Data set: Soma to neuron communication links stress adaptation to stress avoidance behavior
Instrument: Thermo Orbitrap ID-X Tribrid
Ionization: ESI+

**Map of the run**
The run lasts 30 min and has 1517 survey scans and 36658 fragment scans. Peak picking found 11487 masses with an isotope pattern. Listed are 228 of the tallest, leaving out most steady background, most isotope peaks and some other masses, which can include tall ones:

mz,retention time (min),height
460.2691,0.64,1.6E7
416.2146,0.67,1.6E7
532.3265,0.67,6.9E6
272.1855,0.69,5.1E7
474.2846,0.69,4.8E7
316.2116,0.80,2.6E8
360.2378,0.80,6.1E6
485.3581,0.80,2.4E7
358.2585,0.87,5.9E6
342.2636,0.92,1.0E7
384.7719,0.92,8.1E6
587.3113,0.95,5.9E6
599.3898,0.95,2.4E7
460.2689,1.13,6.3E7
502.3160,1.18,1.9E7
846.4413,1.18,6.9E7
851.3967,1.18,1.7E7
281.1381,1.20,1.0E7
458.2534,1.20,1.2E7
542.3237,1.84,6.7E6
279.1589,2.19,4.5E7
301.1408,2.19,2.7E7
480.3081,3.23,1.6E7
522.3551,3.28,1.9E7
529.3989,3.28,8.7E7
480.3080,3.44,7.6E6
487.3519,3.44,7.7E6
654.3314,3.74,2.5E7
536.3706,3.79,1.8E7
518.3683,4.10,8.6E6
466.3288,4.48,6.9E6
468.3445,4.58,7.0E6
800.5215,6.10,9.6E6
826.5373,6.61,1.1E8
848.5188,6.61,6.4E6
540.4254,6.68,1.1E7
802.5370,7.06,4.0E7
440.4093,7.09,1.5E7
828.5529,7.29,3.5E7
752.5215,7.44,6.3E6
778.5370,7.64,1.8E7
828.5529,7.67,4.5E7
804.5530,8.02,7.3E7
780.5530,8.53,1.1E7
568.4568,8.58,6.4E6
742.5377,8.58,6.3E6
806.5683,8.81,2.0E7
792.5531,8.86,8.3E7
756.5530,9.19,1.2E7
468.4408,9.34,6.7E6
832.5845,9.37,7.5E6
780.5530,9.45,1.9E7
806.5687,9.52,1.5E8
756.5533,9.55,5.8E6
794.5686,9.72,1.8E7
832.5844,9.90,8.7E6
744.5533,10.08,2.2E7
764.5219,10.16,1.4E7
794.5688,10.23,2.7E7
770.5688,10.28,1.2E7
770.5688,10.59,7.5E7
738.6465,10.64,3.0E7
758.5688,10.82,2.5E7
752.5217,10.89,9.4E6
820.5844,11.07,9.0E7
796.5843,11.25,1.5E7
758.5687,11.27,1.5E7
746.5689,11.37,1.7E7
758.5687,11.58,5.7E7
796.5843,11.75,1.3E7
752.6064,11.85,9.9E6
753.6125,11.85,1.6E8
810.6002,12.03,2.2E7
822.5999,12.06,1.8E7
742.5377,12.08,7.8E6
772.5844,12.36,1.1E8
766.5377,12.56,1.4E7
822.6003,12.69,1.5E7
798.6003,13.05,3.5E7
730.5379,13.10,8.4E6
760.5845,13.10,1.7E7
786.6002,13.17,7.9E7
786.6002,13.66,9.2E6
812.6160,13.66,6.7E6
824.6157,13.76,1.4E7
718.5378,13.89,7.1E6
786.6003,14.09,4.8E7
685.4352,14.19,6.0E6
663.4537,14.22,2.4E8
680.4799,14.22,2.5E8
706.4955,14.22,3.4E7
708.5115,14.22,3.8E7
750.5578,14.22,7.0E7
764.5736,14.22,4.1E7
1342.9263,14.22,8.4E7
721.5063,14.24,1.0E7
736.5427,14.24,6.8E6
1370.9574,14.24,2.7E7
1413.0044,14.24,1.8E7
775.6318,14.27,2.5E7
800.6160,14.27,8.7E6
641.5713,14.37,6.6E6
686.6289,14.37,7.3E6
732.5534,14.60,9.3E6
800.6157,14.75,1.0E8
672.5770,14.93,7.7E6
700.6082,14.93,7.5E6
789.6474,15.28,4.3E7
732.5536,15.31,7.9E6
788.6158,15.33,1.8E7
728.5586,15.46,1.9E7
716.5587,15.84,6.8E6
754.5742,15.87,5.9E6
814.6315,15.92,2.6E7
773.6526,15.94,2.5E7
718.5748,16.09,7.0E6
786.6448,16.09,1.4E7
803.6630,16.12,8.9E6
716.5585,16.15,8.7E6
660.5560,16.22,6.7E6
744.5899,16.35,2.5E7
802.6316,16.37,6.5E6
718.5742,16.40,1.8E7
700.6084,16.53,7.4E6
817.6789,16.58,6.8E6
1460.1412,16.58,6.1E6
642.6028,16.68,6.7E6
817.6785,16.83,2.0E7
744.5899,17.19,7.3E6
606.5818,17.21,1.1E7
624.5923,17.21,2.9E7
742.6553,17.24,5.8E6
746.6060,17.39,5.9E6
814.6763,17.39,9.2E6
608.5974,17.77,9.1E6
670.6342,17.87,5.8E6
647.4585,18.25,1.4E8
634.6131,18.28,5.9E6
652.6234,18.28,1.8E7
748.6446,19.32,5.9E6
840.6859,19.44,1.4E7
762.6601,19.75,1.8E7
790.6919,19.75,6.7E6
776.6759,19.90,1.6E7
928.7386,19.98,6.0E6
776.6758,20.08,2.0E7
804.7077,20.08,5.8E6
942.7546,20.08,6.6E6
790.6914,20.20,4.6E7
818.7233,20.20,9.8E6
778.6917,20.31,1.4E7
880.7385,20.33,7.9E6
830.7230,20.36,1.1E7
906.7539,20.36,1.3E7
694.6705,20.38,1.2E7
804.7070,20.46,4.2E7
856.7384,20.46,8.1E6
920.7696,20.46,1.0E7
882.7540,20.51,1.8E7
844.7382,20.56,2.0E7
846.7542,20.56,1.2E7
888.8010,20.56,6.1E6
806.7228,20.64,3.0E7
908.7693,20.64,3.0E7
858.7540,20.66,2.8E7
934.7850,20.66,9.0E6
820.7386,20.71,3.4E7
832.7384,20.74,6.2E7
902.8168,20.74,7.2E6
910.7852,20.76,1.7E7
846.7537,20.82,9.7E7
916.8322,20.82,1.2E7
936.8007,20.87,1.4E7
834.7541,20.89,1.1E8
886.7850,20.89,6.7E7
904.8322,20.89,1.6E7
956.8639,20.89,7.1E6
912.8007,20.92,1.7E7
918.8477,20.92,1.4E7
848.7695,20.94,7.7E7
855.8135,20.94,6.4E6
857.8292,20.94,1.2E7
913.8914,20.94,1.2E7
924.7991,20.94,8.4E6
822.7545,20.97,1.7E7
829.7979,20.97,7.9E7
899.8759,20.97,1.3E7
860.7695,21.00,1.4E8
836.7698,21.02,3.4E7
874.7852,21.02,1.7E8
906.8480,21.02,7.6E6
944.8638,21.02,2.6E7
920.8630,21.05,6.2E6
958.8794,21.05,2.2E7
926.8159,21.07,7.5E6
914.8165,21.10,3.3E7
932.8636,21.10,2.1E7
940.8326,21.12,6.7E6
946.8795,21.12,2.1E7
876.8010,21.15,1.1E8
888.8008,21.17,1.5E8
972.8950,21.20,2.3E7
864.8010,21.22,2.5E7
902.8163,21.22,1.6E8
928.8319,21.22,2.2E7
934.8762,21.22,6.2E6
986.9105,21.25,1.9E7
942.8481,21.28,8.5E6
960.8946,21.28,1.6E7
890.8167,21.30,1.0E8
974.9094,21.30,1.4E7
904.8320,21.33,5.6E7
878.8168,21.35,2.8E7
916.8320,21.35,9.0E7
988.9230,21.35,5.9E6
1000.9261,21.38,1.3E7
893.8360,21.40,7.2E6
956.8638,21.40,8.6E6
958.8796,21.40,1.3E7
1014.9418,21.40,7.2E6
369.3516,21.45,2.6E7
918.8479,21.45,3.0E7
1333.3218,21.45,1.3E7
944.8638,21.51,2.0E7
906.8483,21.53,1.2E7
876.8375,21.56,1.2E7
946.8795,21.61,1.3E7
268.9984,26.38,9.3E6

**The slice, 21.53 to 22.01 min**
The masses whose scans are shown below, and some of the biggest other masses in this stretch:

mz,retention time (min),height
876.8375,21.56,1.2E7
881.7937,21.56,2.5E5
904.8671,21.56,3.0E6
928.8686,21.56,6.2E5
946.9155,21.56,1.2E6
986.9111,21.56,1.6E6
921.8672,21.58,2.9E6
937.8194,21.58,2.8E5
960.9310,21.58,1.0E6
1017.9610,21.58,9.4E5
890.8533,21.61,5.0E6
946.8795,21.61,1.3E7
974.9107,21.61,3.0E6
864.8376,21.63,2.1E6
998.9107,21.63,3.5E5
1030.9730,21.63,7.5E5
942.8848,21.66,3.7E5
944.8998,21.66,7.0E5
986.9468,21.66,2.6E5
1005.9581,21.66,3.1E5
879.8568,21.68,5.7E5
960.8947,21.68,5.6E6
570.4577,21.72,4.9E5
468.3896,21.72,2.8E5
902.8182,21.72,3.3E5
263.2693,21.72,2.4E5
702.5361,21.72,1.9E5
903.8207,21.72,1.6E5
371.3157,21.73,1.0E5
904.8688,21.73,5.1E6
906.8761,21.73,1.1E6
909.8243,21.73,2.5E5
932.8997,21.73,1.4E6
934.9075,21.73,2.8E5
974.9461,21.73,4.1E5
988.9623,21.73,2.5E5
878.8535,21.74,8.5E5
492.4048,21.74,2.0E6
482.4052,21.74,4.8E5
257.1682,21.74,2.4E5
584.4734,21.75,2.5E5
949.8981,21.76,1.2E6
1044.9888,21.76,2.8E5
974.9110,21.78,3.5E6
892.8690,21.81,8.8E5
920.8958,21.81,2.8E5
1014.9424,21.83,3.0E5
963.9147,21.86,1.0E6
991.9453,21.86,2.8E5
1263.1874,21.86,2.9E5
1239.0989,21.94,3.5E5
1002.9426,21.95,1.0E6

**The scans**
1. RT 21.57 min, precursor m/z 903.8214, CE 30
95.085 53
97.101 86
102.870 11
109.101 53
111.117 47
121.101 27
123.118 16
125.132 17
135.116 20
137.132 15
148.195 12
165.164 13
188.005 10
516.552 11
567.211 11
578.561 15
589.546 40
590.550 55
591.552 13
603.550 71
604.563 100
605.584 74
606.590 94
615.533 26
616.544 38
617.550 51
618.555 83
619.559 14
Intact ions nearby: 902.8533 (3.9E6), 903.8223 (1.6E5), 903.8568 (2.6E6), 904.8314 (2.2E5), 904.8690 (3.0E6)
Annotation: Ion formula C57H108NO6+; adduct and structure open. The selected precursor is its M+1 isotope peak. The spectrum may be mixed.

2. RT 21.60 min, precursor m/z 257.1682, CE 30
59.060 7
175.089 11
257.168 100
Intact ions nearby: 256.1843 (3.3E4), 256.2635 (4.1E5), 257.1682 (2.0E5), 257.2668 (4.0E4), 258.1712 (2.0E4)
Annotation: Ion C13H25N2OS+, likely [M+H]+ of C13H24N2OS; structure open. A better scan would help confirm this.
Peak formulas, by exact mass: 257.168: C13H25N2OS+ precursor | 175.089: C7H15N2OS+ | 59.060: C2H7N2+

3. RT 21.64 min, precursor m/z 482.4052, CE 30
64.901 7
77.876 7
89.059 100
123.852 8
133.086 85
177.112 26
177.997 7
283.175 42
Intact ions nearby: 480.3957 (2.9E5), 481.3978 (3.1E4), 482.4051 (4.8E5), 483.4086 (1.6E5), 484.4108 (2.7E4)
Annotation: Ion C25H56NO7+, likely [M+NH4]+ of C25H52O7; structure open. Likely class: Organooxygen compounds.
Structure candidates for C25H52O7 [M+NH4]+, most likely first: 28% CCCCCCCCCCCCCOCCOCCOCCOCCOCCOCCO | 6% CCCCCCCCCCCC(C)OCCOCCOCCOCCOCCOCCO (in silico) | 66% something else
Peak formulas, by exact mass: 283.175: C12H27O7+

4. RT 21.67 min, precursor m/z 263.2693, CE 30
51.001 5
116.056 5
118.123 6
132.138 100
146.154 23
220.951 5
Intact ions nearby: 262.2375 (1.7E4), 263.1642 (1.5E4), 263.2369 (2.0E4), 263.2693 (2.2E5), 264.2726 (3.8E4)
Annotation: Best ion formula, uncertain: C14H35N2O2+. A better scan would help confirm this.
Peak formulas, by exact mass: 146.154: C8H20NO+ | 132.138: C7H18NO+ | 118.123: C6H16NO+

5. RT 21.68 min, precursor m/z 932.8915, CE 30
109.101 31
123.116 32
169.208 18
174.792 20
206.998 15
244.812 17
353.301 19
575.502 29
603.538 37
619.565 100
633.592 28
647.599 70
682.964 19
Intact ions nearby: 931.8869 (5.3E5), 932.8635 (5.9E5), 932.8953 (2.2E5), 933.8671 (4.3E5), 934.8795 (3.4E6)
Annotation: Best ion formula, uncertain: C60H116NO5+. The selected precursor is its M+2 isotope peak. The spectrum may be mixed.

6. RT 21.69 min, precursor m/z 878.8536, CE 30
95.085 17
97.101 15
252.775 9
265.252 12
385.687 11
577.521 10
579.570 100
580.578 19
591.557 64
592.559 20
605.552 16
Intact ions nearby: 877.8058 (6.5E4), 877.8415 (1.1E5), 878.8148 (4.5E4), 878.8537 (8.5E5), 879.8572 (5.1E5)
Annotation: Ion formula C56H112NO5+; adduct and structure open. Likely class: Glycerolipids.
Peak formulas, by exact mass: 579.570: C38H75O3+ | 265.252: C18H33O+ | 97.101: C7H13+ | 95.085: C7H11+

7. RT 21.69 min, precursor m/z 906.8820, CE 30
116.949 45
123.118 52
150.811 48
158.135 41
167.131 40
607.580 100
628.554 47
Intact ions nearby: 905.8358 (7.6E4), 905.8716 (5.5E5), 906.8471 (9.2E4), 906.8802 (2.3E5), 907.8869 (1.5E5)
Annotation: Best ion formula, uncertain: C58H116NO5+. A better scan would help confirm this. Much of the strong signal is not assigned to this ion.

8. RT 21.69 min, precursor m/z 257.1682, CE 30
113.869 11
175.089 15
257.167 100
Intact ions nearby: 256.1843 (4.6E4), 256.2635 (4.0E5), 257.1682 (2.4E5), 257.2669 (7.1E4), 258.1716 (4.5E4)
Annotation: Ion C13H25N2OS+, likely [M+H]+ of C13H24N2OS; structure open. A better scan would help confirm this.
Peak formulas, by exact mass: 257.167: C13H25N2OS+ precursor | 175.089: C7H15N2OS+

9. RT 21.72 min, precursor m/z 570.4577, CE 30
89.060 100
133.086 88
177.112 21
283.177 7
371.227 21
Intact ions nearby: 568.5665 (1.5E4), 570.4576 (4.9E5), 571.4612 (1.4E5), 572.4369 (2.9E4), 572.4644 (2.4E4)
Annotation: Ion C29H64NO9+, likely [M+NH4]+ of C29H60O9; structure open. Likely class: Organooxygen compounds.
Structure candidates for C29H60O9 [M+NH4]+, most likely first: 26% CCCCCCCCCCCC(C)OCCOCCOCCOCCOCCOCCOCCOCCO | 14% CCCCCCCCCCCCCOCCOCCOCCOCCOCCOCCOCCOCCO | 4% CCCCCCCCCCC(CC)OCCOCCOCCOCCOCCOCCOCCOCCO (in silico) | 3% CCCCCCC(CCCCCC)OCCOCCOCCOCCOCCOCCOCCOCCO (in silico) | 53% something else
Peak formulas, by exact mass: 371.227: C16H35O9+ | 177.112: C8H17O4+ | 133.086: C6H13O3+ | 89.060: C4H9O2+

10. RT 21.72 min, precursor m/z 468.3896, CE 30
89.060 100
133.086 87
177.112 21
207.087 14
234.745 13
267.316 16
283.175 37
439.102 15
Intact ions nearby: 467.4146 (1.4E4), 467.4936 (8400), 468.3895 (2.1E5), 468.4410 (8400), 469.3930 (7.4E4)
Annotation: Ion C24H54NO7+, likely [M+NH4]+ of C24H50O7; structure open. Likely class: Organooxygen compounds.
Structure candidates for C24H50O7 [M+NH4]+, most likely first: 15% Hexaethylene glycol monododecyl ether, CCCCCCCCCCCCOCCOCCOCCOCCOCCOCCO | 5% CCCCCCCCCCC(C)OCCOCCOCCOCCOCCOCCO (in silico) | 4% CCCCCCCC(CCCC)OCCOCCOCCOCCOCCOCCO | 76% something else
Peak formulas, by exact mass: 283.175: C12H27O7+ | 207.087: C8H15O6+

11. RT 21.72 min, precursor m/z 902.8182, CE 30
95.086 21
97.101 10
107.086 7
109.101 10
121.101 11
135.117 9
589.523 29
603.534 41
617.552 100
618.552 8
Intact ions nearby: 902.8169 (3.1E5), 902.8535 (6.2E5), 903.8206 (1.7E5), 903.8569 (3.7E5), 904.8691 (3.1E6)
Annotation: Ion formula C57H108NO6+; adduct and structure open. The spectrum may be mixed.

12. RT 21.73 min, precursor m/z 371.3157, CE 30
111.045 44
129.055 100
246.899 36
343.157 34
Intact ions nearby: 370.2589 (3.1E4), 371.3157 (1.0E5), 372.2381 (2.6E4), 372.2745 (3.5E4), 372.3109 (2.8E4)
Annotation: [M+H]+ of C22H42O4; best candidate, uncertain: Di(2-ethylhexyl) adipate, CCCCC(CC)COC(=O)CCCCC(=O)OCC(CC)CCCC. A better scan would help confirm this.
Structure candidates for C22H42O4 [M+H]+, most likely first: 52% Di(2-ethylhexyl) adipate, CCCCC(CC)COC(=O)CCCCC(=O)OCC(CC)CCCC | 7% Dioctyl adipate, CCCCCCCCOC(=O)CCCCC(=O)OCCCCCCCC | 41% something else
Peak formulas, by exact mass: 129.055: C6H9O3+ | 111.045: C6H7O2+

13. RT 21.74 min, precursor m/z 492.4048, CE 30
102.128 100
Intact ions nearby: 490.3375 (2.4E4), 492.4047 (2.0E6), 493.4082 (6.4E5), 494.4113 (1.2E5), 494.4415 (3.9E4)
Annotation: Best ion formula, uncertain: C30H54NO4+.
Peak formulas, by exact mass: 102.128: C6H16N+

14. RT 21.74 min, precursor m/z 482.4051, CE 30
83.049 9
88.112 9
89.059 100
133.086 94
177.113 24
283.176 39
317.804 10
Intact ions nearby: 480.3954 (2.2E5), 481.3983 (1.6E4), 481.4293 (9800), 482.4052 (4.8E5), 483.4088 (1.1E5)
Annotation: Ion C25H56NO7+, likely [M+NH4]+ of C25H52O7; structure open. Likely class: Organooxygen compounds.
Structure candidates for C25H52O7 [M+NH4]+, most likely first: 28% CCCCCCCCCCCCCOCCOCCOCCOCCOCCOCCO | 6% CCCCCCCCCCCC(C)OCCOCCOCCOCCOCCOCCO (in silico) | 66% something else
Peak formulas, by exact mass: 83.049: C5H7O+

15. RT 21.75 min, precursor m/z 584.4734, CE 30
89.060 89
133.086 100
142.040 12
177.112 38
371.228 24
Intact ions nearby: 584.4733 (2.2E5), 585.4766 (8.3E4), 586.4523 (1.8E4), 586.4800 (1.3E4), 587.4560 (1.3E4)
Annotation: [M+NH4]+ of C30H62O9; a weak lead is CCCCCCCCCCCCCCOCCOCCOCCOCCOCCOCCOCCOCCO or something close to it. Likely class: Organooxygen compounds.
Peak formulas, by exact mass: 371.228: C16H35O9+ | 177.112: C8H17O4+ | 133.086: C6H13O3+ | 89.060: C4H9O2+

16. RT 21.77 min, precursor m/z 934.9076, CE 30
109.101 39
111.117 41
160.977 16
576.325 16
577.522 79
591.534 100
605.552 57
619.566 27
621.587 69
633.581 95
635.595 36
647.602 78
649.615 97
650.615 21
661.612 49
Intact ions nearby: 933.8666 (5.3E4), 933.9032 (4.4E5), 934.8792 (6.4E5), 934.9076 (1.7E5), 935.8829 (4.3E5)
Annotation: Low-mass fragments fit 111.117 C8H15+, 109.101 C8H13+. No formula scored well. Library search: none. The spectrum may be mixed.

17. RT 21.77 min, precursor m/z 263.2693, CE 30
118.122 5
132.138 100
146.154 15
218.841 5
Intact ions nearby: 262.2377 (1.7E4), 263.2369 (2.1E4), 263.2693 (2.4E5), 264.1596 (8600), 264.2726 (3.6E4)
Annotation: Best ion formula, uncertain: C14H35N2O2+. A better scan would help confirm this.
Peak formulas, by exact mass: 146.154: C8H20NO+ | 132.138: C7H18NO+ | 118.122: C6H16NO+

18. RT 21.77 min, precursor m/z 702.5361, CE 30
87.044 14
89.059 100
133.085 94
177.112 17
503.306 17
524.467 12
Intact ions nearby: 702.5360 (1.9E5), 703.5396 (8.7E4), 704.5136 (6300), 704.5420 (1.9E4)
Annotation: Best ion formula, uncertain: C35H76NO12+.
Structure candidates for C35H72O12 [M+NH4]+, most likely first: 41% CCCCCCCCCCCCCOCCOCCOCCOCCOCCOCCOCCOCCOCCOCCOCCO | 59% something else
Peak formulas, by exact mass: 524.467: C32H62NO4+ | 503.306: C22H47O12+ | 177.112: C8H17O4+ | 133.085: C6H13O3+ | 89.059: C4H9O2+ | 87.044: C4H7O2+

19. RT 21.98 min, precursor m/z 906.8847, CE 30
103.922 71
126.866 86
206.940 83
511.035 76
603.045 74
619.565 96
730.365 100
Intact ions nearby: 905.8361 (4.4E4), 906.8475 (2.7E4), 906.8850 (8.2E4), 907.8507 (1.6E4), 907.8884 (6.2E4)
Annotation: Best ion formula, uncertain: C58H116NO5+. A better scan would help confirm this. Much of the strong signal is not assigned to this ion.

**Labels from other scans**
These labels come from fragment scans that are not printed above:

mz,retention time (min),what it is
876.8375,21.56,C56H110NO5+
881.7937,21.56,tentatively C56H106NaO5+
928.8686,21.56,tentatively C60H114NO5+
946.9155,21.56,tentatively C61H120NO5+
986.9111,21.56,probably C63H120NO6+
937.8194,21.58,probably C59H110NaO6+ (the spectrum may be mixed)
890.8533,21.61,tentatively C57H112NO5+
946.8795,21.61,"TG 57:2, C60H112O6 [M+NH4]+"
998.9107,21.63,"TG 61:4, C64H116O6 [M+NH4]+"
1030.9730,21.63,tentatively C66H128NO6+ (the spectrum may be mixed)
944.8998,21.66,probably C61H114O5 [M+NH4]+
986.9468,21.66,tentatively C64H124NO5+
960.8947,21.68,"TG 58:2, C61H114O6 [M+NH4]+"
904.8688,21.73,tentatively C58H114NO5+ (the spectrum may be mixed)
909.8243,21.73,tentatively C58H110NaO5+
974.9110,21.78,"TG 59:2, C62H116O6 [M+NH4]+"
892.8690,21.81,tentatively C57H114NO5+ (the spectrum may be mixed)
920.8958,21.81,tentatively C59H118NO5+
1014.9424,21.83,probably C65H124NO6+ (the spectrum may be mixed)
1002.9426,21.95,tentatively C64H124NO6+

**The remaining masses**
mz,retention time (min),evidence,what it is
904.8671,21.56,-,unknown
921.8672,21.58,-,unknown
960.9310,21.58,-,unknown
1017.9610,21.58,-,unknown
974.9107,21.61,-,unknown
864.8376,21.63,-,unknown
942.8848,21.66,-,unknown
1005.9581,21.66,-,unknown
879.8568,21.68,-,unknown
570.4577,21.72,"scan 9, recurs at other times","probably C29H60O9 [M+NH4]+ (perhaps background, or a peak's tail)"
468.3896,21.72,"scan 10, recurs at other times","probably C24H50O7 [M+NH4]+ (perhaps background, or a peak's tail)"
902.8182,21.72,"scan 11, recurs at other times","probably C57H108NO6+ (the spectrum may be mixed) (perhaps background, or a peak's tail)"
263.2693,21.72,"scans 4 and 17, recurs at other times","tentatively C14H35N2O2+ (perhaps background, or a peak's tail)"
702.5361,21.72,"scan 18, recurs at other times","tentatively C35H76NO12+ (perhaps background, or a peak's tail)"
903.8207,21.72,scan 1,perhaps an isotope peak of C57H108NO6+
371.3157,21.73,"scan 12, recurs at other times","tentatively Di(2-ethylhexyl) adipate, C22H42O4 [M+H]+, usually a lab contaminant (perhaps background, or a peak's tail)"
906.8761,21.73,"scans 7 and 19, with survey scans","probably an isotope peak of 904.8688, and not the ion that its scan alone suggests"
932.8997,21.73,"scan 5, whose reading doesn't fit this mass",unknown
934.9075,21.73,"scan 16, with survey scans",probably an isotope peak of 932.8997
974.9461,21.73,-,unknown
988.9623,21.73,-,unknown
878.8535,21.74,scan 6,C56H112NO5+
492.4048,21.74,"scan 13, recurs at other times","tentatively C30H54NO4+ (perhaps background, or a peak's tail)"
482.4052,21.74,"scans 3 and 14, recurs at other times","probably C25H52O7 [M+NH4]+ (perhaps background, or a peak's tail)"
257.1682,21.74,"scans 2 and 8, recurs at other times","probably C13H24N2OS [M+H]+ (perhaps background, or a peak's tail)"
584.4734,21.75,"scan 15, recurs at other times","tentatively CCCCCCCCCCCCCCOCCOCCOCCOCCOCCOCCOCCOCCO or an isomer, C30H62O9 [M+NH4]+, usually a lab contaminant (perhaps background, or a peak's tail)"
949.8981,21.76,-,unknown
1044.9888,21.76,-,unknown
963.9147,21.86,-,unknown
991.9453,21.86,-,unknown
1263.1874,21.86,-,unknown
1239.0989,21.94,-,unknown